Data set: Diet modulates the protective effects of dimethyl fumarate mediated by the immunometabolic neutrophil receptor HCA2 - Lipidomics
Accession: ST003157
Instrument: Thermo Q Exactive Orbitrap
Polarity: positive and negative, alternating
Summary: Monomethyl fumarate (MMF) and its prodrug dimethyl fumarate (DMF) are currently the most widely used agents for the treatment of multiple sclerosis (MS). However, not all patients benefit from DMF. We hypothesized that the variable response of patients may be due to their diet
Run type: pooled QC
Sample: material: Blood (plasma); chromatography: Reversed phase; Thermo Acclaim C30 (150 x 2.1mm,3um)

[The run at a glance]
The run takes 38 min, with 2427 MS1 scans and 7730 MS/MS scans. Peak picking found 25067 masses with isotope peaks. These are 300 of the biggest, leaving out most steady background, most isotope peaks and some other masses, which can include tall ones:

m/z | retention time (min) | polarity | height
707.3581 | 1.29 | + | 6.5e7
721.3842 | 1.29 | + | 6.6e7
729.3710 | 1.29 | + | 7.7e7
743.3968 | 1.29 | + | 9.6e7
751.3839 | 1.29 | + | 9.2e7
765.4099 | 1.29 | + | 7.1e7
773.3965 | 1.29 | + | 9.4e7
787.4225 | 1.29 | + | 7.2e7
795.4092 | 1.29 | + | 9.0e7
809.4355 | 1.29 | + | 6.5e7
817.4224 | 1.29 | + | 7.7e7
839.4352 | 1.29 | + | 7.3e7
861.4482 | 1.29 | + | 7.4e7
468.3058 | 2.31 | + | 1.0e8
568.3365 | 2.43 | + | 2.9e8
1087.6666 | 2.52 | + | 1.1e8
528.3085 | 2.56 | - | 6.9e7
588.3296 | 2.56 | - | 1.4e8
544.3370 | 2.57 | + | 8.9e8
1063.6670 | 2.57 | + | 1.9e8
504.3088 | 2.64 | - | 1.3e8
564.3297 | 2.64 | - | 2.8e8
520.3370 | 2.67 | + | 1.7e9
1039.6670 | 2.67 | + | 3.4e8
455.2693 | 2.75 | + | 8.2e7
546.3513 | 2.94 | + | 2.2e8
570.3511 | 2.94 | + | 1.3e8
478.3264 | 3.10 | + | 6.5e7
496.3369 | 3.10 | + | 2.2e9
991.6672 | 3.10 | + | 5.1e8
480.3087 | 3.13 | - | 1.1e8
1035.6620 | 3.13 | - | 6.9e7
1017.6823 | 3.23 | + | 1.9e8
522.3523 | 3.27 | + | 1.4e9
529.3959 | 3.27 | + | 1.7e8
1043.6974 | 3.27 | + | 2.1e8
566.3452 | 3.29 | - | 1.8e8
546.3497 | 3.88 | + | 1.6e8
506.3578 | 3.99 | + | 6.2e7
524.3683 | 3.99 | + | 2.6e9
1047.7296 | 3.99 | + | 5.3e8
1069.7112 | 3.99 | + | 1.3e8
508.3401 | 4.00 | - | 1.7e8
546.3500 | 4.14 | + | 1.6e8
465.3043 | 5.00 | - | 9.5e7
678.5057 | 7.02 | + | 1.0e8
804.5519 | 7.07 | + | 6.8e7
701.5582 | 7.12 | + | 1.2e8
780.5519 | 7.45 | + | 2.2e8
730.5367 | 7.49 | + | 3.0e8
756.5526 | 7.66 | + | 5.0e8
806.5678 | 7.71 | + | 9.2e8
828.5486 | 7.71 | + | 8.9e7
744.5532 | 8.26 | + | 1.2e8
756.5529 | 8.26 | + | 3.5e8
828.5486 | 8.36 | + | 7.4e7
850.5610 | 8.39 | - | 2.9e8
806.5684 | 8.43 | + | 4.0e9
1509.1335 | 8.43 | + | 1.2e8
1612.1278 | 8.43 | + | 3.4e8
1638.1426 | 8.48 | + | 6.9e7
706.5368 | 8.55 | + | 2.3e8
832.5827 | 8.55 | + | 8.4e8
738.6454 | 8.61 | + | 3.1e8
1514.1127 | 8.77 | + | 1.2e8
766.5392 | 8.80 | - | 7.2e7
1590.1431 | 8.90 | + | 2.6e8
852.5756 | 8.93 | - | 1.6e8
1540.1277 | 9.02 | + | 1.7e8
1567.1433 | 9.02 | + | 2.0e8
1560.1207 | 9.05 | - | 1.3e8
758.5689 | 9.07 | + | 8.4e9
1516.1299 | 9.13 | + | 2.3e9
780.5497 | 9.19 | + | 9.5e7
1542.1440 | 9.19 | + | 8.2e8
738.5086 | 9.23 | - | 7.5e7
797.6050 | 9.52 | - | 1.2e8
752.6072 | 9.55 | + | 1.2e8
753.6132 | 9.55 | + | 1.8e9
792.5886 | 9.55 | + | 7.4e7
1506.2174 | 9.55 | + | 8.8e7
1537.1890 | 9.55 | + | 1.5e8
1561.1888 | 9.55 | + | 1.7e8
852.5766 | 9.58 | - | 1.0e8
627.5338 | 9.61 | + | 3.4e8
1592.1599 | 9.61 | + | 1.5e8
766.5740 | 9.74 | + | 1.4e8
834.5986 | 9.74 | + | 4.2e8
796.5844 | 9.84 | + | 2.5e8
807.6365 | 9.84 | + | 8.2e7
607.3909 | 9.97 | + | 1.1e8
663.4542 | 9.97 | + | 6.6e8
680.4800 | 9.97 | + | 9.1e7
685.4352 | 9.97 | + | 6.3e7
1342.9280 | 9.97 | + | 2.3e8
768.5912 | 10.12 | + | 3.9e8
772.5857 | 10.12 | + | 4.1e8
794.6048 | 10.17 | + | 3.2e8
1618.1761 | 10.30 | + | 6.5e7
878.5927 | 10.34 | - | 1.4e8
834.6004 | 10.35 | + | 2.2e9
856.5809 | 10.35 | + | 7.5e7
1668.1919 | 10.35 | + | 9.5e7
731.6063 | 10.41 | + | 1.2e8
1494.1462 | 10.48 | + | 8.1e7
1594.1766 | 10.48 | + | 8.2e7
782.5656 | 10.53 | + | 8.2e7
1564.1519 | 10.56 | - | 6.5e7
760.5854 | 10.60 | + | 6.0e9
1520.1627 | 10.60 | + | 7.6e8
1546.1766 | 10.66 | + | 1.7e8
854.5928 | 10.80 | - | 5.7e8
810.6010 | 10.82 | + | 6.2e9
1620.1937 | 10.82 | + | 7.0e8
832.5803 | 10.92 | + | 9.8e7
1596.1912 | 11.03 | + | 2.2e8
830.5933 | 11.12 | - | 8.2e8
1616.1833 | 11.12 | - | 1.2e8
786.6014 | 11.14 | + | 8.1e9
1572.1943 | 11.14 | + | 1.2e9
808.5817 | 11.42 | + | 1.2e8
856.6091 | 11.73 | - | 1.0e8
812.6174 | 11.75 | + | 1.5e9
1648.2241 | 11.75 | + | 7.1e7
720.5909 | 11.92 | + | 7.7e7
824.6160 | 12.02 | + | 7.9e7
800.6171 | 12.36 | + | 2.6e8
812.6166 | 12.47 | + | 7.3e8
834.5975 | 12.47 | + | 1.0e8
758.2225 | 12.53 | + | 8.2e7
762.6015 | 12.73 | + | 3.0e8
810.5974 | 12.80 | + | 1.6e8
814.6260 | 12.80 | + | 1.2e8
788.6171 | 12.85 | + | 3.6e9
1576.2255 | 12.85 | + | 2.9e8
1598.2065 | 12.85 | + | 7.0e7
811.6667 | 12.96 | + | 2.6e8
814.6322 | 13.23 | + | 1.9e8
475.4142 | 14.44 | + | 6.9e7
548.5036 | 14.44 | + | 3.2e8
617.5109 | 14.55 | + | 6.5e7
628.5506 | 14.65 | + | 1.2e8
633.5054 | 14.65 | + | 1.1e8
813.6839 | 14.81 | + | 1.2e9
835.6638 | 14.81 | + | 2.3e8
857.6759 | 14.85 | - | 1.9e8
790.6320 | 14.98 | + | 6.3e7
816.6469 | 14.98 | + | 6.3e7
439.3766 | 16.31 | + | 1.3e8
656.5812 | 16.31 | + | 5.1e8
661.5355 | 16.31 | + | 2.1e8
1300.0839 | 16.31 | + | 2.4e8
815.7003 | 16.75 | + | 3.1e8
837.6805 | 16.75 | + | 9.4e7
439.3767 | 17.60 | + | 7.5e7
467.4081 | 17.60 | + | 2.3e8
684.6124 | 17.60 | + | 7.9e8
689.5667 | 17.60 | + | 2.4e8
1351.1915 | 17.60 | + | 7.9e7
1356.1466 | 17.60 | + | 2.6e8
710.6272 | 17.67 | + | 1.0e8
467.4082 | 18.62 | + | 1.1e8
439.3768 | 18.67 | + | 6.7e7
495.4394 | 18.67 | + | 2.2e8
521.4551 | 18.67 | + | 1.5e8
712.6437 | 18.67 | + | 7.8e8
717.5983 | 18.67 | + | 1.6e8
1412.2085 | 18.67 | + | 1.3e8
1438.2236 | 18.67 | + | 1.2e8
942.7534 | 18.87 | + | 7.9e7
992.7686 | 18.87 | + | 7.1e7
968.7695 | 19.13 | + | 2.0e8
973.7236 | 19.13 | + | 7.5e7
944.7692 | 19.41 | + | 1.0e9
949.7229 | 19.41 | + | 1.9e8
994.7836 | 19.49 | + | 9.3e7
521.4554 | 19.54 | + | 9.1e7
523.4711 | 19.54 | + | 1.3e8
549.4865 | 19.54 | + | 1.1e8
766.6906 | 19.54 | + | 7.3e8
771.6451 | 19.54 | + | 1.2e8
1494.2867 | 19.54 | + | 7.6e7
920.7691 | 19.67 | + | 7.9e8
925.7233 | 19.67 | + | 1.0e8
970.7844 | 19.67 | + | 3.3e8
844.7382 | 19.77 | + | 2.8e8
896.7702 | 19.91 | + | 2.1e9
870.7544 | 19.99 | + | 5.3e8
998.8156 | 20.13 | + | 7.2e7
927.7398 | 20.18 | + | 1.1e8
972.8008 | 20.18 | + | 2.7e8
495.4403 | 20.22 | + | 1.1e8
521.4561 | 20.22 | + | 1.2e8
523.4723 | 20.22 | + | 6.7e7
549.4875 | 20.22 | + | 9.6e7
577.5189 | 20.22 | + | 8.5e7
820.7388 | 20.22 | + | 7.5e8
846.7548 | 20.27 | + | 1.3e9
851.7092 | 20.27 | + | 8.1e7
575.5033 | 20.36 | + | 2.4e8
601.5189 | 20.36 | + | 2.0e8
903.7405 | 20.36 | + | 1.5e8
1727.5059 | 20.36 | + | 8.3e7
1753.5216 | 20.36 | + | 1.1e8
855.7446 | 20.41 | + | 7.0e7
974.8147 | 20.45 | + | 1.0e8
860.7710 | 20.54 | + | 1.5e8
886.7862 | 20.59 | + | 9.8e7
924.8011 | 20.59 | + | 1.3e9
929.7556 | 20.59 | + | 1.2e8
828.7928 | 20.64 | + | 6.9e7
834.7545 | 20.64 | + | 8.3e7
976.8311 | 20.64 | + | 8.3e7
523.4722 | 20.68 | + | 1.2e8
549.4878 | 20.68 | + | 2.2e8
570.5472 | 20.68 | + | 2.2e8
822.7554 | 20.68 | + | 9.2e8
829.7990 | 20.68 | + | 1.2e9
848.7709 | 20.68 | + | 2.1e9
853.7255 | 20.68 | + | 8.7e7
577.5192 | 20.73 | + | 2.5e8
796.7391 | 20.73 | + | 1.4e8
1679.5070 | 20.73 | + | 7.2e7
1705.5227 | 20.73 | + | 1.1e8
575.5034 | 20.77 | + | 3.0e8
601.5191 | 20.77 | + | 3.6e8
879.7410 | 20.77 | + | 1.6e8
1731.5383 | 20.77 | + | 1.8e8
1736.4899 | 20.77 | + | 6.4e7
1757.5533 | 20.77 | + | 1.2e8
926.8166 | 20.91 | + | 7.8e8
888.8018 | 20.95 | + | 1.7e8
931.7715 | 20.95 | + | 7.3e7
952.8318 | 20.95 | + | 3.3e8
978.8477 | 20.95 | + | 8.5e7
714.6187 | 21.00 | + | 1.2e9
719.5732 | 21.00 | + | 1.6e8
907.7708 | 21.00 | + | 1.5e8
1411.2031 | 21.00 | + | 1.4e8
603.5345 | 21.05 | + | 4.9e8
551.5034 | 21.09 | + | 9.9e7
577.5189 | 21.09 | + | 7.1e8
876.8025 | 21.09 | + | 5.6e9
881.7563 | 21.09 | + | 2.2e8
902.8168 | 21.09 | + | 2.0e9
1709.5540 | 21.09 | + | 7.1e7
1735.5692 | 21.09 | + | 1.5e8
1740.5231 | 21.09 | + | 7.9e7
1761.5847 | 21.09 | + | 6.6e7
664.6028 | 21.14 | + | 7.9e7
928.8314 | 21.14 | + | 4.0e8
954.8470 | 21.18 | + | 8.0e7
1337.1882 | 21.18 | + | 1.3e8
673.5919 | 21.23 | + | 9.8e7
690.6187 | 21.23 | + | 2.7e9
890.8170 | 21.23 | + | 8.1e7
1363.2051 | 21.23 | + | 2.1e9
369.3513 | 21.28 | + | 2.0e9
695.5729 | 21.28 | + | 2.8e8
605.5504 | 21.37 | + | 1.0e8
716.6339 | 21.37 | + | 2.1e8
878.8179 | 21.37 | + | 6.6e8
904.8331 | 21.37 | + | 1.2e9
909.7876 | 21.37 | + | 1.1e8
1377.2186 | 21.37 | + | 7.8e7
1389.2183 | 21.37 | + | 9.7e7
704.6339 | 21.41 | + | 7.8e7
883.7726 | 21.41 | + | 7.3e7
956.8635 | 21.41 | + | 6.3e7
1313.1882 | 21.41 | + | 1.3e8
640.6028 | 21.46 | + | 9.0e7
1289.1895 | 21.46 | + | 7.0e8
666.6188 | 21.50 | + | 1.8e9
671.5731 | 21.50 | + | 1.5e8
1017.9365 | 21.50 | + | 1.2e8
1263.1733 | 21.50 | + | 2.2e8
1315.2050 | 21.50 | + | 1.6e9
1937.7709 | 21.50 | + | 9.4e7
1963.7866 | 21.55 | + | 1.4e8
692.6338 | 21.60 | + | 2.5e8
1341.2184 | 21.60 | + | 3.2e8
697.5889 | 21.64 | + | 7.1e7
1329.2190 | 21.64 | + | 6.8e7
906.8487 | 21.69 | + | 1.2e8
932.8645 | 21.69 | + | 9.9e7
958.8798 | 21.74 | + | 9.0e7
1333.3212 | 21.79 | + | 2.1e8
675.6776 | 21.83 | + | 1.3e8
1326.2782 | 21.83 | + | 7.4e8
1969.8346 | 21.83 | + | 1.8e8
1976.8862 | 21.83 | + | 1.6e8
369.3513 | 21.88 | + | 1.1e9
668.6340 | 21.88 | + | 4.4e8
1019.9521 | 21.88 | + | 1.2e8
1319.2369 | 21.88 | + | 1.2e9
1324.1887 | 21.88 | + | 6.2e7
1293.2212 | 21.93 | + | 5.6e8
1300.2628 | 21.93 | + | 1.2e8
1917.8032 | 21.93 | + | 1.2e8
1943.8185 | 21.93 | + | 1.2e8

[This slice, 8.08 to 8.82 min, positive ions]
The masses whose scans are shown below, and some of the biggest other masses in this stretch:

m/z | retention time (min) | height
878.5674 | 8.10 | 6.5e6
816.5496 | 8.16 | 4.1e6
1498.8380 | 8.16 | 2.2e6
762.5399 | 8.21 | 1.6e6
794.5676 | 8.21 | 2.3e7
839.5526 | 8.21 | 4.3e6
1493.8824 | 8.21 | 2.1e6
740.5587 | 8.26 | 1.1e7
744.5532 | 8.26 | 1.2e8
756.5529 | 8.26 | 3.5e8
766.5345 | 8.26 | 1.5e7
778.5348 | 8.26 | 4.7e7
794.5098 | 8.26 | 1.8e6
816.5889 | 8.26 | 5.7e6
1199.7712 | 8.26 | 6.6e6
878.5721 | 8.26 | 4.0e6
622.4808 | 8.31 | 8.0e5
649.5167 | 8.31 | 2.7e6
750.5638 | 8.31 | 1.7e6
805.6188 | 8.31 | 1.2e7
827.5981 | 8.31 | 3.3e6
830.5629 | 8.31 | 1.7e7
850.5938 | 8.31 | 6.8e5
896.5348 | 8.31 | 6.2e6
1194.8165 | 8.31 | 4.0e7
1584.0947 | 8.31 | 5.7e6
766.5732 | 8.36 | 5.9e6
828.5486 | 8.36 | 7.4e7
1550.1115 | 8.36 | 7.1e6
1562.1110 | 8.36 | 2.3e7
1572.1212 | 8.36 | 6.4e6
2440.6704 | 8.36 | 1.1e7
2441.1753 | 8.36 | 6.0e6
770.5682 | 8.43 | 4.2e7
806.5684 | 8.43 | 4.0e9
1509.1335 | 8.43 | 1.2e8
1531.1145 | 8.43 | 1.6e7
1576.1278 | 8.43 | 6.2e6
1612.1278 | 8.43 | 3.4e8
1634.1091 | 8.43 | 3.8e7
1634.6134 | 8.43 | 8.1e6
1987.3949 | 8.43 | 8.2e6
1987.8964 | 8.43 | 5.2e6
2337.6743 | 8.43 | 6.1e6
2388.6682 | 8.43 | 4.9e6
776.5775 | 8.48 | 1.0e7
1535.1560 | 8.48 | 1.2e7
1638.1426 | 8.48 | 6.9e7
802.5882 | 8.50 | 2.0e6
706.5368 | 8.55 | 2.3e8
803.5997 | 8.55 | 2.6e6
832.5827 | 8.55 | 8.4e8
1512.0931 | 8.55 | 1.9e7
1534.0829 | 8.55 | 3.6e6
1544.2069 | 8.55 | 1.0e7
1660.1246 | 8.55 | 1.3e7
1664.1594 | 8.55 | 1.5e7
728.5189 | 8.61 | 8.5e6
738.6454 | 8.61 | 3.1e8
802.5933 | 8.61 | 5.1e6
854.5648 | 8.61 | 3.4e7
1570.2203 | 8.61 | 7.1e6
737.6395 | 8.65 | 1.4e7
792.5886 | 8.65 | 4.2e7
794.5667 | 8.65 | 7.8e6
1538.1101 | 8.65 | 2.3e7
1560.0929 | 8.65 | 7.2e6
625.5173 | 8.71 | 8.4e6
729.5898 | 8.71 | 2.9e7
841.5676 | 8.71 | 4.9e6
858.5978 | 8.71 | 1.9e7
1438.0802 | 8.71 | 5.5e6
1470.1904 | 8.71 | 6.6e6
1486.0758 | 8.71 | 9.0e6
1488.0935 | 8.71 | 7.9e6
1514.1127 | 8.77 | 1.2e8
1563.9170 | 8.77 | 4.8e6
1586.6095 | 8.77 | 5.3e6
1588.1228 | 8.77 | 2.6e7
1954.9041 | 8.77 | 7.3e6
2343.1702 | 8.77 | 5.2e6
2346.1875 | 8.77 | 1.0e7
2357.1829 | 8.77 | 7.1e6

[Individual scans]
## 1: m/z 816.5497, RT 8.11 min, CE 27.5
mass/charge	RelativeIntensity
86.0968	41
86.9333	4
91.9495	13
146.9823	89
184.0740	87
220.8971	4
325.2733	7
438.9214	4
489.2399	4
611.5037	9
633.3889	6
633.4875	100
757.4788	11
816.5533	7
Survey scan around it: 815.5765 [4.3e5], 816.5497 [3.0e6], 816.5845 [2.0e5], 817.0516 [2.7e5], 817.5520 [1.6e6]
Tentative composition C45H80NNaO8P+.
Annotated peaks:
  86.0968 = C5H12N+
  146.9823 = C2H5NaO4P+
  489.2399 = C25H39NaO6P+
  757.4788 = C42H71NaO8P+ loss of C3H9N
  816.5533 = precursor

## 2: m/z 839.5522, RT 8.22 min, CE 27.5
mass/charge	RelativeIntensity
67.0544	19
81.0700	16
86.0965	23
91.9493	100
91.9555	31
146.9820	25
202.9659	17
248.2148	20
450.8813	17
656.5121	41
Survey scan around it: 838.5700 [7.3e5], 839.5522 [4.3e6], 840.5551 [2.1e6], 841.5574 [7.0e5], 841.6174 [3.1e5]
Small ions: 86.0965 C5H12N+, 81.0700 C6H9+, 67.0544 C5H7+. Possible markers: 86.0965 (leucine or isoleucine immonium).

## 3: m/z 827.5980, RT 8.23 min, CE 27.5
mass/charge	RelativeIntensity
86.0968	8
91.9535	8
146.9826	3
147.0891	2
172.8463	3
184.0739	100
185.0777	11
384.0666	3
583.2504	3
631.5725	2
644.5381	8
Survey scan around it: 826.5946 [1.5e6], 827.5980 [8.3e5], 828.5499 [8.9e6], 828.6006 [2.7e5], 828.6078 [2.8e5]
Probably PC 38:4;O, C46H84NO9P, as [M+H]+. What was isolated is the M+1 isotope of that ion. Confidence 0.74.

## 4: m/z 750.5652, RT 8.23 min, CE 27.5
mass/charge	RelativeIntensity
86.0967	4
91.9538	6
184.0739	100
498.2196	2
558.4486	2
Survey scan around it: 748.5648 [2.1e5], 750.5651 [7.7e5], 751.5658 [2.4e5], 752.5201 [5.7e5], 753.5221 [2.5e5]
Likely formula C40H80NO9P ([M+H]+, ion C40H81NO9P+). Confidence 0.93. Likely class: Glycerophospholipids.
Annotated peaks:
  184.0739 = C5H15NO4P+

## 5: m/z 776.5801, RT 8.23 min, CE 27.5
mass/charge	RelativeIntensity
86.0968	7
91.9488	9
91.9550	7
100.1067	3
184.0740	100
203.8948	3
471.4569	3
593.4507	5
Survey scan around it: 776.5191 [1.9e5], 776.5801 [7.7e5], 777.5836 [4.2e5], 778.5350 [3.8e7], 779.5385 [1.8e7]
Tentatively the lipid PC 34:1;O (C42H82NO9P, [M+H]+). Confidence 0.66.
Annotated peaks:
  86.0968 = C5H12N+
  184.0740 = C5H15NO4P+

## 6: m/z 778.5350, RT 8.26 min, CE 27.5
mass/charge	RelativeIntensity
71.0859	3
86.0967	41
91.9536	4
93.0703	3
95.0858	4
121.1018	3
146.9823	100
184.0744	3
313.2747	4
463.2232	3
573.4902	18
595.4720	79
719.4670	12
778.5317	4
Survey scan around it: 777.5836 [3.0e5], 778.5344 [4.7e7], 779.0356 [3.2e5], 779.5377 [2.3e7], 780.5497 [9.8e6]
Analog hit: PC 34:1 | [M+Na]+ | delta -4.0313 | -H4. Formula C42H78NO8P, [M+Na]+. Reads as four fewer hydrogens (two more double bonds or rings). The formula is firmer than the structure.
Annotated peaks:
  71.0859 = C5H11+
  86.0967 = C5H12N+
  93.0703 = C7H9+
  95.0858 = C7H11+
  121.1018 = C9H13+
  146.9823 = C2H5NaO4P+
  463.2232 = C23H37NaO6P+
  778.5317 = precursor

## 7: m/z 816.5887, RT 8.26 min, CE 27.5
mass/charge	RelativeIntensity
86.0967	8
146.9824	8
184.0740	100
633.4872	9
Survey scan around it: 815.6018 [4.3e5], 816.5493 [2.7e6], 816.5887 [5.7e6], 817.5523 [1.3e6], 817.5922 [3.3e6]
Tentative composition C46H84NNaO7P+. Confidence 0.57. Likely class: Glycerophospholipids.
Annotated peaks:
  86.0967 = C5H12N+
  146.9824 = C2H5NaO4P+

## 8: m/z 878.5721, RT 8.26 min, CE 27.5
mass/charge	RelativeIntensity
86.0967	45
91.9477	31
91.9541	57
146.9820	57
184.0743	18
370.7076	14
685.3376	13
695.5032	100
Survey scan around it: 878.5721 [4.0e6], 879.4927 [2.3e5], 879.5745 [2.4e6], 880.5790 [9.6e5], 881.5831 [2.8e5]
Likely formula C50H82NO8P ([M+Na]+, ion C50H82NNaO8P+). Confidence 0.79. Likely class: Glycerophospholipids.
Annotated peaks:
  86.0967 = C5H12N+
  146.9820 = C2H5NaO4P+

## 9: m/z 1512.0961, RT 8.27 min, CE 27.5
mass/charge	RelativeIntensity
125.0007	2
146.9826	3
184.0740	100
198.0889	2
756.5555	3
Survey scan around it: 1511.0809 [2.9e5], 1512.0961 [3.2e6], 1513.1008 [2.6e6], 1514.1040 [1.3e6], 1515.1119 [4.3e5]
Probably PC 34:3, C42H78NO8P, as [2M+H]+. Another ion of the same compound would help confirm this. Confidence 0.88.
Annotated peaks:
  184.0740 = C5H15NO4P+

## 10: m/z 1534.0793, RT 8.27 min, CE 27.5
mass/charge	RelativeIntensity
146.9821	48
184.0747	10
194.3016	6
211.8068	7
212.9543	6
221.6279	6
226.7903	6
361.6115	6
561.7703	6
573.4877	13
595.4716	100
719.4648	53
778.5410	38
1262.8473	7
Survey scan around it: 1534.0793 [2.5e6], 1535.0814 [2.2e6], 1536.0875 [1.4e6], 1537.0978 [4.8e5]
Tentative composition C84H156N2NaO16P2+. Another ion of the same compound would help confirm this. Much of the strong signal is not assigned to this ion.

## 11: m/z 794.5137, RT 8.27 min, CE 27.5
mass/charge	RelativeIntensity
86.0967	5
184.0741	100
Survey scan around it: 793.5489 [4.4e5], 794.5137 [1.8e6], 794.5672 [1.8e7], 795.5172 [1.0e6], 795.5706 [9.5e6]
Elutes with scan 6, and together they fit one molecule, C42H78NO8P, as [M+Na]+ there and [M+K]+ here. Probably PC 34:3, C42H78NO8P, as [M+K]+. Another ion of the same compound would help confirm this. Confidence 0.80. The spectrum may be mixed.
Annotated peaks:
  86.0967 = C5H12N+

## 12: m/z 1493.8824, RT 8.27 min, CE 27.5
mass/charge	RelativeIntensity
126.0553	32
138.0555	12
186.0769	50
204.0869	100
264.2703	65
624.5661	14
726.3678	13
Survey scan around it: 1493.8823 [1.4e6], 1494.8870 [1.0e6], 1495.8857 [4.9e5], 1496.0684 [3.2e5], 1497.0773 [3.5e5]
Likely formula C73H125N3O27 ([M+NH4]+, ion C73H129N4O27+). Confidence 0.83.
Annotated peaks:
  126.0553 = C6H8NO2+
  138.0555 = C7H8NO2+
  186.0769 = C8H12NO4+
  204.0869 = C8H14NO5+
  264.2703 = C18H34N+

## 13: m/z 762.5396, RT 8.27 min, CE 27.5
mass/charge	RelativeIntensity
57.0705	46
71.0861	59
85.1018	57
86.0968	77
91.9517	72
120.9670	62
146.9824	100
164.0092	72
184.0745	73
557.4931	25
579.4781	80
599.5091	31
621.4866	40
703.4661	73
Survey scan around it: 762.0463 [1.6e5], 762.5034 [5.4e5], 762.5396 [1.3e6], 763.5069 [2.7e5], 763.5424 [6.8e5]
Probably PC O-34:4, C42H78NO7P, as [M+Na]+. Confidence 0.88.
Annotated peaks:
  57.0705 = C4H9+
  71.0861 = C5H11+
  85.1018 = C6H13+
  86.0968 = C5H12N+
  146.9824 = C2H5NaO4P+
  164.0092 = C2H8NNaO4P+
  599.5091 = C39H67O4+
  703.4661 = C39H69NaO7P+ loss of C3H9N

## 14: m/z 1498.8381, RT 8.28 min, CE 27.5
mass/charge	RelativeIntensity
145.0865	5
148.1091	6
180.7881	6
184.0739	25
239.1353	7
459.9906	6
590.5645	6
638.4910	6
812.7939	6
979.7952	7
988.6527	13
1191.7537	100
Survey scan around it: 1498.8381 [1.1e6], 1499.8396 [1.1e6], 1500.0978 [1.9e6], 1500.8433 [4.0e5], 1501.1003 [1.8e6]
Elutes with scan 12, and together they fit one molecule, C73H125N3O27, as [M+NH4]+ there and [M+Na]+ here. The ion is then C73H125N3NaO27+.
Annotated peaks:
  145.0865 = C7H13O3+

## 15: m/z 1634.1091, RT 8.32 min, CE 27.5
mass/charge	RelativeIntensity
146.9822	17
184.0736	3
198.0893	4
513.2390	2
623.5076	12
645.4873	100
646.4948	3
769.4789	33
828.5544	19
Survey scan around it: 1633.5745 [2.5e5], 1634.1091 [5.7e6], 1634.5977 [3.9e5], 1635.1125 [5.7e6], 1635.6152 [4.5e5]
The ion is C92H160N2NaO16P2+. Another ion of the same compound would help confirm this. Much of the strong signal is not assigned to this ion.

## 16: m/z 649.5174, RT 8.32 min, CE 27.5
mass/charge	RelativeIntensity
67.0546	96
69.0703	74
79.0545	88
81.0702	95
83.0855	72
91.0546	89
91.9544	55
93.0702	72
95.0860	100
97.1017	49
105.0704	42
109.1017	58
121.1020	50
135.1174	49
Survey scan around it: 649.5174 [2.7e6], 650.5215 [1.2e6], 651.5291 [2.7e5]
Likely formula C43H70O5 ([M+H-H2O]+, ion C43H69O4+). Confidence 0.87. Likely class: Glycerolipids.
Annotated peaks:
  67.0546 = C5H7+
  69.0703 = C5H9+
  79.0545 = C6H7+
  81.0702 = C6H9+
  83.0855 = C6H11+
  91.0546 = C7H7+
  93.0702 = C7H9+
  95.0860 = C7H11+
  97.1017 = C7H13+
  105.0704 = C8H9+
  109.1017 = C8H13+
  121.1020 = C9H13+
  135.1174 = C10H15+

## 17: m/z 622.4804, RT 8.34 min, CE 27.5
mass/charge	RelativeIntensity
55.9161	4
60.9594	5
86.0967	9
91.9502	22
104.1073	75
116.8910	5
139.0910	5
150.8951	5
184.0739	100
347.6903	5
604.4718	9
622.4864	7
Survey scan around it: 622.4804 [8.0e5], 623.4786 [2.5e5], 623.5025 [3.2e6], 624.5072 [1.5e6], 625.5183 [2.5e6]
Probably PC O-25:0, C33H68NO7P, as [M+H]+. Confidence 0.79.
Annotated peaks:
  86.0967 = C5H12N+
  104.1073 = C5H14NO+
  184.0739 = C5H15NO4P+
  604.4718 = C33H67NO6P+ loss of H2O
  622.4864 = precursor

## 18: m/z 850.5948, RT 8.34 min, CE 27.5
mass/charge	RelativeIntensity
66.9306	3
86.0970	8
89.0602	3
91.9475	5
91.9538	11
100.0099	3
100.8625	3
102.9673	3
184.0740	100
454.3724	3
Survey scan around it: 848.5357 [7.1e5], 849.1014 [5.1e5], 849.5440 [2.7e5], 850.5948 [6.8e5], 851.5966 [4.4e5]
Likely formula C48H84NO9P ([M+H]+, ion C48H85NO9P+). Confidence 0.83. Likely class: Glycerophospholipids. This scan alone may not settle the call.
Annotated peaks:
  86.0970 = C5H12N+
  184.0740 = C5H15NO4P+

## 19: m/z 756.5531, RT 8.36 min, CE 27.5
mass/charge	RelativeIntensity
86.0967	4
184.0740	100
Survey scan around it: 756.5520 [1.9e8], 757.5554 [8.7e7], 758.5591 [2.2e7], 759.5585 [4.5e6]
Comes out with scan 11, and the two masses fit one molecule, C42H78NO8P, as [M+K]+ there and [M+H]+ here. That would make the ion C42H79NO8P+.
Annotated peaks:
  86.0967 = C5H12N+
  184.0740 = C5H15NO4P+

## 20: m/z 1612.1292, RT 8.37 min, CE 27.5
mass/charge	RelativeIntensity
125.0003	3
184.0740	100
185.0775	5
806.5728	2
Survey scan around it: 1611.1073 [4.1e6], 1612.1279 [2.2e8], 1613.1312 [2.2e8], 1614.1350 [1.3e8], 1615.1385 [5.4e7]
Probably PC 38:6, C46H80NO8P, as [2M+H]+. Another ion of the same compound would help confirm this. Confidence 0.89.
Annotated peaks:
  184.0740 = C5H15NO4P+

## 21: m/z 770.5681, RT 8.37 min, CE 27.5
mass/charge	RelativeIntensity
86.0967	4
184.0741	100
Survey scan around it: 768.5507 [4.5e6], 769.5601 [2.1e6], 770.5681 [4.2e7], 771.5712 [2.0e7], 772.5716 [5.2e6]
The ion is C43H81NO8P+. Confidence 0.99. Likely class: Glycerophospholipids.
Annotated peaks:
  184.0741 = C5H15NO4P+

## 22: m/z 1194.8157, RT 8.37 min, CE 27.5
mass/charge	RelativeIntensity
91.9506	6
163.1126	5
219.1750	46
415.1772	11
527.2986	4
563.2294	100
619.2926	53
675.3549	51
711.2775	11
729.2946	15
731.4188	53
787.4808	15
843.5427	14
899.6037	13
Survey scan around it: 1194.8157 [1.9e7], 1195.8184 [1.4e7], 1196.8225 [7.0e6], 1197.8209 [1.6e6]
Tentative composition C73H112NO12+. Confidence 0.35.
Annotated peaks:
  163.1126 = C11H15O+
  219.1750 = C15H23O+
  415.1772 = C23H27O7+
  675.3549 = C40H51O9+
  729.2946 = C41H45O12+
  731.4188 = C44H59O9+
  787.4808 = C48H67O9+
  843.5427 = C52H75O9+
  899.6037 = C56H83O9+

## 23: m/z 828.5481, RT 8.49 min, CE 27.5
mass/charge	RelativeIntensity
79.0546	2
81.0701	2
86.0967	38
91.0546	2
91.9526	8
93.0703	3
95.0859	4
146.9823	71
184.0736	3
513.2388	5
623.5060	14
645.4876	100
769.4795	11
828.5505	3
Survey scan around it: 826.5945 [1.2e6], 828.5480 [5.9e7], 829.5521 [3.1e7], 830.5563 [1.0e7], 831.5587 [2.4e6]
Likely formula C46H80NO8P ([M+Na]+, ion C46H80NNaO8P+). Confidence 0.87. Likely class: Glycerophospholipids.
Annotated peaks:
  86.0967 = C5H12N+
  146.9823 = C2H5NaO4P+
  513.2388 = C27H39NaO6P+
  769.4795 = C43H71NaO8P+ loss of C3H9N
  828.5505 = precursor

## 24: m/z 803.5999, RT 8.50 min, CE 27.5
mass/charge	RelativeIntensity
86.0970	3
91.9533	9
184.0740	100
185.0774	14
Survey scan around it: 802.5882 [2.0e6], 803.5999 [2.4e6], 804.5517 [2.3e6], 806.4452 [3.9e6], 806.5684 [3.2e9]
Probably PC 36:2;O, C44H84NO9P, as [M+H]+. What was isolated is the M+1 isotope of that ion. Confidence 0.82.

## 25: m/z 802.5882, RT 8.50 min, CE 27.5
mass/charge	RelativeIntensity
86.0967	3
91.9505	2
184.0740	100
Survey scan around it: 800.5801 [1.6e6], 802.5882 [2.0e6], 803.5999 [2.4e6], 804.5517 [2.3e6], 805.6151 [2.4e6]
Tentatively the lipid PC 36:2;O (C44H84NO9P, [M+H]+). This scan alone may not settle the call. Confidence 0.65.
Annotated peaks:
  184.0740 = C5H15NO4P+

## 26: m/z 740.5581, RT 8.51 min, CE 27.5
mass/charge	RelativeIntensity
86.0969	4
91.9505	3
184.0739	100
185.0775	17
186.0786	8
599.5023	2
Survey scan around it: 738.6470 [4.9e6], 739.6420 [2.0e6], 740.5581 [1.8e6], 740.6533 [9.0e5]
This mass peaks at the same time as that of scan 13, and the two masses fit one molecule, C42H78NO7P, as [M+Na]+ there and [M+H]+ here. [M+H]+ of PC O-34:4, C42H78NO7P (rule-based lipid annotation).
Annotated peaks:
  86.0969 = C5H12N+
  184.0739 = C5H15NO4P+

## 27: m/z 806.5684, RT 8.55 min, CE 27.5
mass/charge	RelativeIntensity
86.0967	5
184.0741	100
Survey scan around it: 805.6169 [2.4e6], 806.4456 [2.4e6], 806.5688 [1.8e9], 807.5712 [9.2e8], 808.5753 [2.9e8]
Comes out with scan 20, and together they fit one molecule, C46H80NO8P, as [2M+H]+ there and [M+H]+ here. PC 38:6, C46H80NO8P, [M+H]+; phosphatidylcholine by its class-specific fragments. Only the total of carbons and double bonds is known.
Annotated peaks:
  86.0967 = C5H12N+
  184.0741 = C5H15NO4P+

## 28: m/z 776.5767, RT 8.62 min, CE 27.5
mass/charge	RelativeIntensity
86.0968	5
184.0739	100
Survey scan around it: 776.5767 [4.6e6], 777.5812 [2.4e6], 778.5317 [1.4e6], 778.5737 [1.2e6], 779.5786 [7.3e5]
Probably PC 34:1;O, C42H82NO9P, as [M+H]+. Confidence 0.74.
Annotated peaks:
  86.0968 = C5H12N+
  184.0739 = C5H15NO4P+

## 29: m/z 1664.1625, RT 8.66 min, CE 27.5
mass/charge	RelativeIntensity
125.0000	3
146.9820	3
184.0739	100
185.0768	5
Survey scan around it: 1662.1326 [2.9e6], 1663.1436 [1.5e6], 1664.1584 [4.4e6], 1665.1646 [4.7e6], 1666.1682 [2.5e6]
Lipid PC 40:7 (C48H82NO8P, [2M+H]+); chains and positions are not fixed. Another ion of the same compound would help confirm this. Confidence 0.92.
Annotated peaks:
  184.0739 = C5H15NO4P+

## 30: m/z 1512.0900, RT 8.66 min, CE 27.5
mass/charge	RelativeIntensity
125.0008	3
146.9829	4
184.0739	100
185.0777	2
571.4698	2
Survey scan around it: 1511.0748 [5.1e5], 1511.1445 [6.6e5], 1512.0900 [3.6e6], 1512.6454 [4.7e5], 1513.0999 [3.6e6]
Tentatively the lipid PC 34:3 (C42H78NO8P, [2M+H]+). Another ion of the same compound would help confirm this. Confidence 0.62.
Annotated peaks:
  184.0739 = C5H15NO4P+

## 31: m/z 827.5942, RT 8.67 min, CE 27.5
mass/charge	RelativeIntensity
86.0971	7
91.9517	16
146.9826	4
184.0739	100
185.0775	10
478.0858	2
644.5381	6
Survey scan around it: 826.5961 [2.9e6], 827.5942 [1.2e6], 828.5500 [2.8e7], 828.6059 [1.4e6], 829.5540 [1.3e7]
Tentative composition C46H85NO9P+. What was isolated is the M+1 isotope of that ion. Confidence 0.52.

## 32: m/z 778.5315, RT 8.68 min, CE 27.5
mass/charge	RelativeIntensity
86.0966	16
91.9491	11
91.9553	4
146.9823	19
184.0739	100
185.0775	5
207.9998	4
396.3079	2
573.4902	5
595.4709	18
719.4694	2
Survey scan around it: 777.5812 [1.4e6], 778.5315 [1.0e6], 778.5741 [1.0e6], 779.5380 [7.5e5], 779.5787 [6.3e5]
This mass peaks at the same time as that of scan 11, and together they fit one molecule, C42H78NO8P, as [M+K]+ there and [M+Na]+ here. That would make the ion C42H78NNaO8P+.
Annotated peaks:
  86.0966 = C5H12N+
  146.9823 = C2H5NaO4P+

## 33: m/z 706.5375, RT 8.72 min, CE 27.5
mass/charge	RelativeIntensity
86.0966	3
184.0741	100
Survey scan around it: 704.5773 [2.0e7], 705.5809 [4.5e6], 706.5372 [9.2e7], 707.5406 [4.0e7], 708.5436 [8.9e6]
Lipid PC 30:0 (C38H76NO8P, [M+H]+); chains and positions are not fixed. Confidence 0.93.
Annotated peaks:
  184.0741 = C5H15NO4P+

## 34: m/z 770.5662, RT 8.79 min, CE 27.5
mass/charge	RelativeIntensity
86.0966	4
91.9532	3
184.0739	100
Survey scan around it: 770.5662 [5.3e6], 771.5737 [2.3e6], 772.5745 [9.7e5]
Likely formula C43H80NO8P ([M+H]+, ion C43H81NO8P+). Confidence 0.96. Likely class: Glycerophospholipids.
Annotated peaks:
  184.0739 = C5H15NO4P+

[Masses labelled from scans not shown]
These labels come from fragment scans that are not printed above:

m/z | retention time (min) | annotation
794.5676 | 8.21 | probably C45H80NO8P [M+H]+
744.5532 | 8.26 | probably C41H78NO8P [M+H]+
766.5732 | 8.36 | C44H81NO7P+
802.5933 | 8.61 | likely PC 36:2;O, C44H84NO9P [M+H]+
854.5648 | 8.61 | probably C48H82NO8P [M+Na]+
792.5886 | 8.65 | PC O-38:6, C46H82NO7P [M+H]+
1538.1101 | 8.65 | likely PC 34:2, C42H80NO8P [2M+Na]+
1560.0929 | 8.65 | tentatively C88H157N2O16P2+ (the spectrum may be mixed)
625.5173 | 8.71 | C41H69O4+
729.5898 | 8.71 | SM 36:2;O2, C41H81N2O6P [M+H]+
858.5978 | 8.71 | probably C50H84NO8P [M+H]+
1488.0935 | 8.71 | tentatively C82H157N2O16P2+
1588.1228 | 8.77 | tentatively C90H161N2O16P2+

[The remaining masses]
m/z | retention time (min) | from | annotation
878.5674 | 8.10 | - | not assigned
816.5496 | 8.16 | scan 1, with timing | probably [M+Na]+ of the molecule that gives 794.5676 (C45H80NO8P)
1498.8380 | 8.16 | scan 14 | probably C73H125N3O27 [M+Na]+
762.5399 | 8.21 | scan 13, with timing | probably [M+Na]+ of the molecule that gives 740.5587 (PC O-34:4)
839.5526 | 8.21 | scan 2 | not assigned
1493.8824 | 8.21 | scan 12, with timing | probably [M+NH4]+ of the molecule that gives 1498.8380 (C73H125N3O27)
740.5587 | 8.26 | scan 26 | PC O-34:4, C42H78NO7P [M+H]+
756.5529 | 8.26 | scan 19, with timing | probably [M+H]+ of the molecule that gives 794.5098 (likely PC 34:3)
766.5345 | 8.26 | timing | probably [M+Na]+ of the molecule that gives 744.5532 (C41H78NO8P)
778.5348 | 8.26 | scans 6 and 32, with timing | probably [M+Na]+ of the molecule that gives 794.5098 (likely PC 34:3)
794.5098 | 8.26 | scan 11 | likely PC 34:3, C42H78NO8P [M+K]+ (the spectrum may be mixed)
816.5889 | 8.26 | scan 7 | tentatively C46H84NNaO7P+
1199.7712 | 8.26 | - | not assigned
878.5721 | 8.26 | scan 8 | probably C50H82NO8P [M+Na]+
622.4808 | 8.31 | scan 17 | likely PC O-25:0, C33H68NO7P [M+H]+
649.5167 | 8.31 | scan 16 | probably C43H70O5 [M+H-H2O]+
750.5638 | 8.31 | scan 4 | probably C40H80NO9P [M+H]+
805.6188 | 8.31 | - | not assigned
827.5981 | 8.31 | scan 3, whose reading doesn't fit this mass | not assigned
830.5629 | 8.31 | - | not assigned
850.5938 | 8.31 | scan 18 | probably C48H84NO9P [M+H]+
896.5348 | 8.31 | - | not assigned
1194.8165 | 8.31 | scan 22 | tentatively C73H112NO12+
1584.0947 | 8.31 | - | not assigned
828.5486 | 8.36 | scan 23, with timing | probably [M+Na]+ of the molecule that gives 806.5684 (PC 38:6)
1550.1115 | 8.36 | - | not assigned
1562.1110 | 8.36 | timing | probably [2M+Na]+ of the molecule that gives 770.5682 (C43H80NO8P)
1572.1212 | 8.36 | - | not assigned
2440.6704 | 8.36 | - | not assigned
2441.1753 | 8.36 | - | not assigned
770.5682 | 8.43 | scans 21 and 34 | probably C43H80NO8P [M+H]+
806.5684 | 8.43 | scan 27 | PC 38:6, C46H80NO8P [M+H]+
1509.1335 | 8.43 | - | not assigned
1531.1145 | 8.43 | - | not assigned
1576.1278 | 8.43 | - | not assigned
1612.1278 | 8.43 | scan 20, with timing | probably [2M+H]+ of the molecule that gives 806.5684 (PC 38:6)
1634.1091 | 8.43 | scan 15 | probably C92H160N2NaO16P2+ (the spectrum may be mixed)
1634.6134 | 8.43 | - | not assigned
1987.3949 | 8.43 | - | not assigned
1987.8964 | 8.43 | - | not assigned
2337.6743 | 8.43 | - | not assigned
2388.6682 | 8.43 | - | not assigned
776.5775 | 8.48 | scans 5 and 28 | likely PC 34:1;O, C42H82NO9P [M+H]+
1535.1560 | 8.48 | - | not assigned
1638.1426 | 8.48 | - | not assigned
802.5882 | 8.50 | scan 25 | tentatively PC 36:2;O, C44H84NO9P [M+H]+
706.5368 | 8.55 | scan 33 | PC 30:0, C38H76NO8P [M+H]+
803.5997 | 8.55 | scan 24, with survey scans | probably an isotope peak of 802.5933
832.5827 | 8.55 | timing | probably [M+H]+ of the molecule that gives 1664.1594 (likely PC 40:7)
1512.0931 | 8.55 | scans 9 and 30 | likely PC 34:3, C42H78NO8P [2M+H]+
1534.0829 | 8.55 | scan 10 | tentatively C84H156N2NaO16P2+ (the spectrum may be mixed)
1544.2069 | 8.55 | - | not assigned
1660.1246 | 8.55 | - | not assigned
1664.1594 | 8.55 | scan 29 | likely PC 40:7, C48H82NO8P [2M+H]+
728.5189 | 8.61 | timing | probably [M+Na]+ of the molecule that gives 706.5368 (PC 30:0)
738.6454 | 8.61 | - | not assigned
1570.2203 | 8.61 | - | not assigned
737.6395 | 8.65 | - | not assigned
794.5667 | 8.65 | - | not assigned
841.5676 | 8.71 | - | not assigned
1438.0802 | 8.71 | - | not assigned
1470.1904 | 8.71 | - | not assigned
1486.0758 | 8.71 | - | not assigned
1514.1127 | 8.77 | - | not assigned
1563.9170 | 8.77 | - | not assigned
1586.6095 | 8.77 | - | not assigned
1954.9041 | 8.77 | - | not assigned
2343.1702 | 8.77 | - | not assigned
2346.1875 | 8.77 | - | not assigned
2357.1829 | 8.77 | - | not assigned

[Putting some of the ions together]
- At 8.16 min, 2 masses probably come from one molecule, C73H125N3O27: 1498.8380 [M+Na]+ and 1493.8824 [M+NH4]+.
- At 8.21 min, 2 masses probably come from one molecule, C45H80NO8P: 794.5676 [M+H]+ and 816.5496 [M+Na]+.
- At 8.26 min, 2 masses probably come from one molecule, PC O-34:4 (C42H78NO7P): 740.5587 [M+H]+ and 762.5399 [M+Na]+.
- At 8.26 min, 3 masses probably come from one molecule, likely PC 34:3 (C42H78NO8P): 794.5098 [M+K]+, 756.5529 [M+H]+ and 778.5348 [M+Na]+.
- At 8.26 min, 2 masses probably come from one molecule, C41H78NO8P: 744.5532 [M+H]+ and 766.5345 [M+Na]+.
- At 8.43 min, 3 masses probably come from one molecule, PC 38:6 (C46H80NO8P): 806.5684 [M+H]+, 828.5486 [M+Na]+ and 1612.1278 [2M+H]+.
- At 8.43 min, 2 masses probably come from one molecule, C43H80NO8P: 770.5682 [M+H]+ and 1562.1110 [2M+Na]+.
- At 8.55 min, 2 masses probably come from one molecule, PC 30:0 (C38H76NO8P): 706.5368 [M+H]+ and 728.5189 [M+Na]+.
- At 8.55 min, 2 masses probably come from one molecule, likely PC 40:7 (C48H82NO8P): 1664.1594 [2M+H]+ and 832.5827 [M+H]+.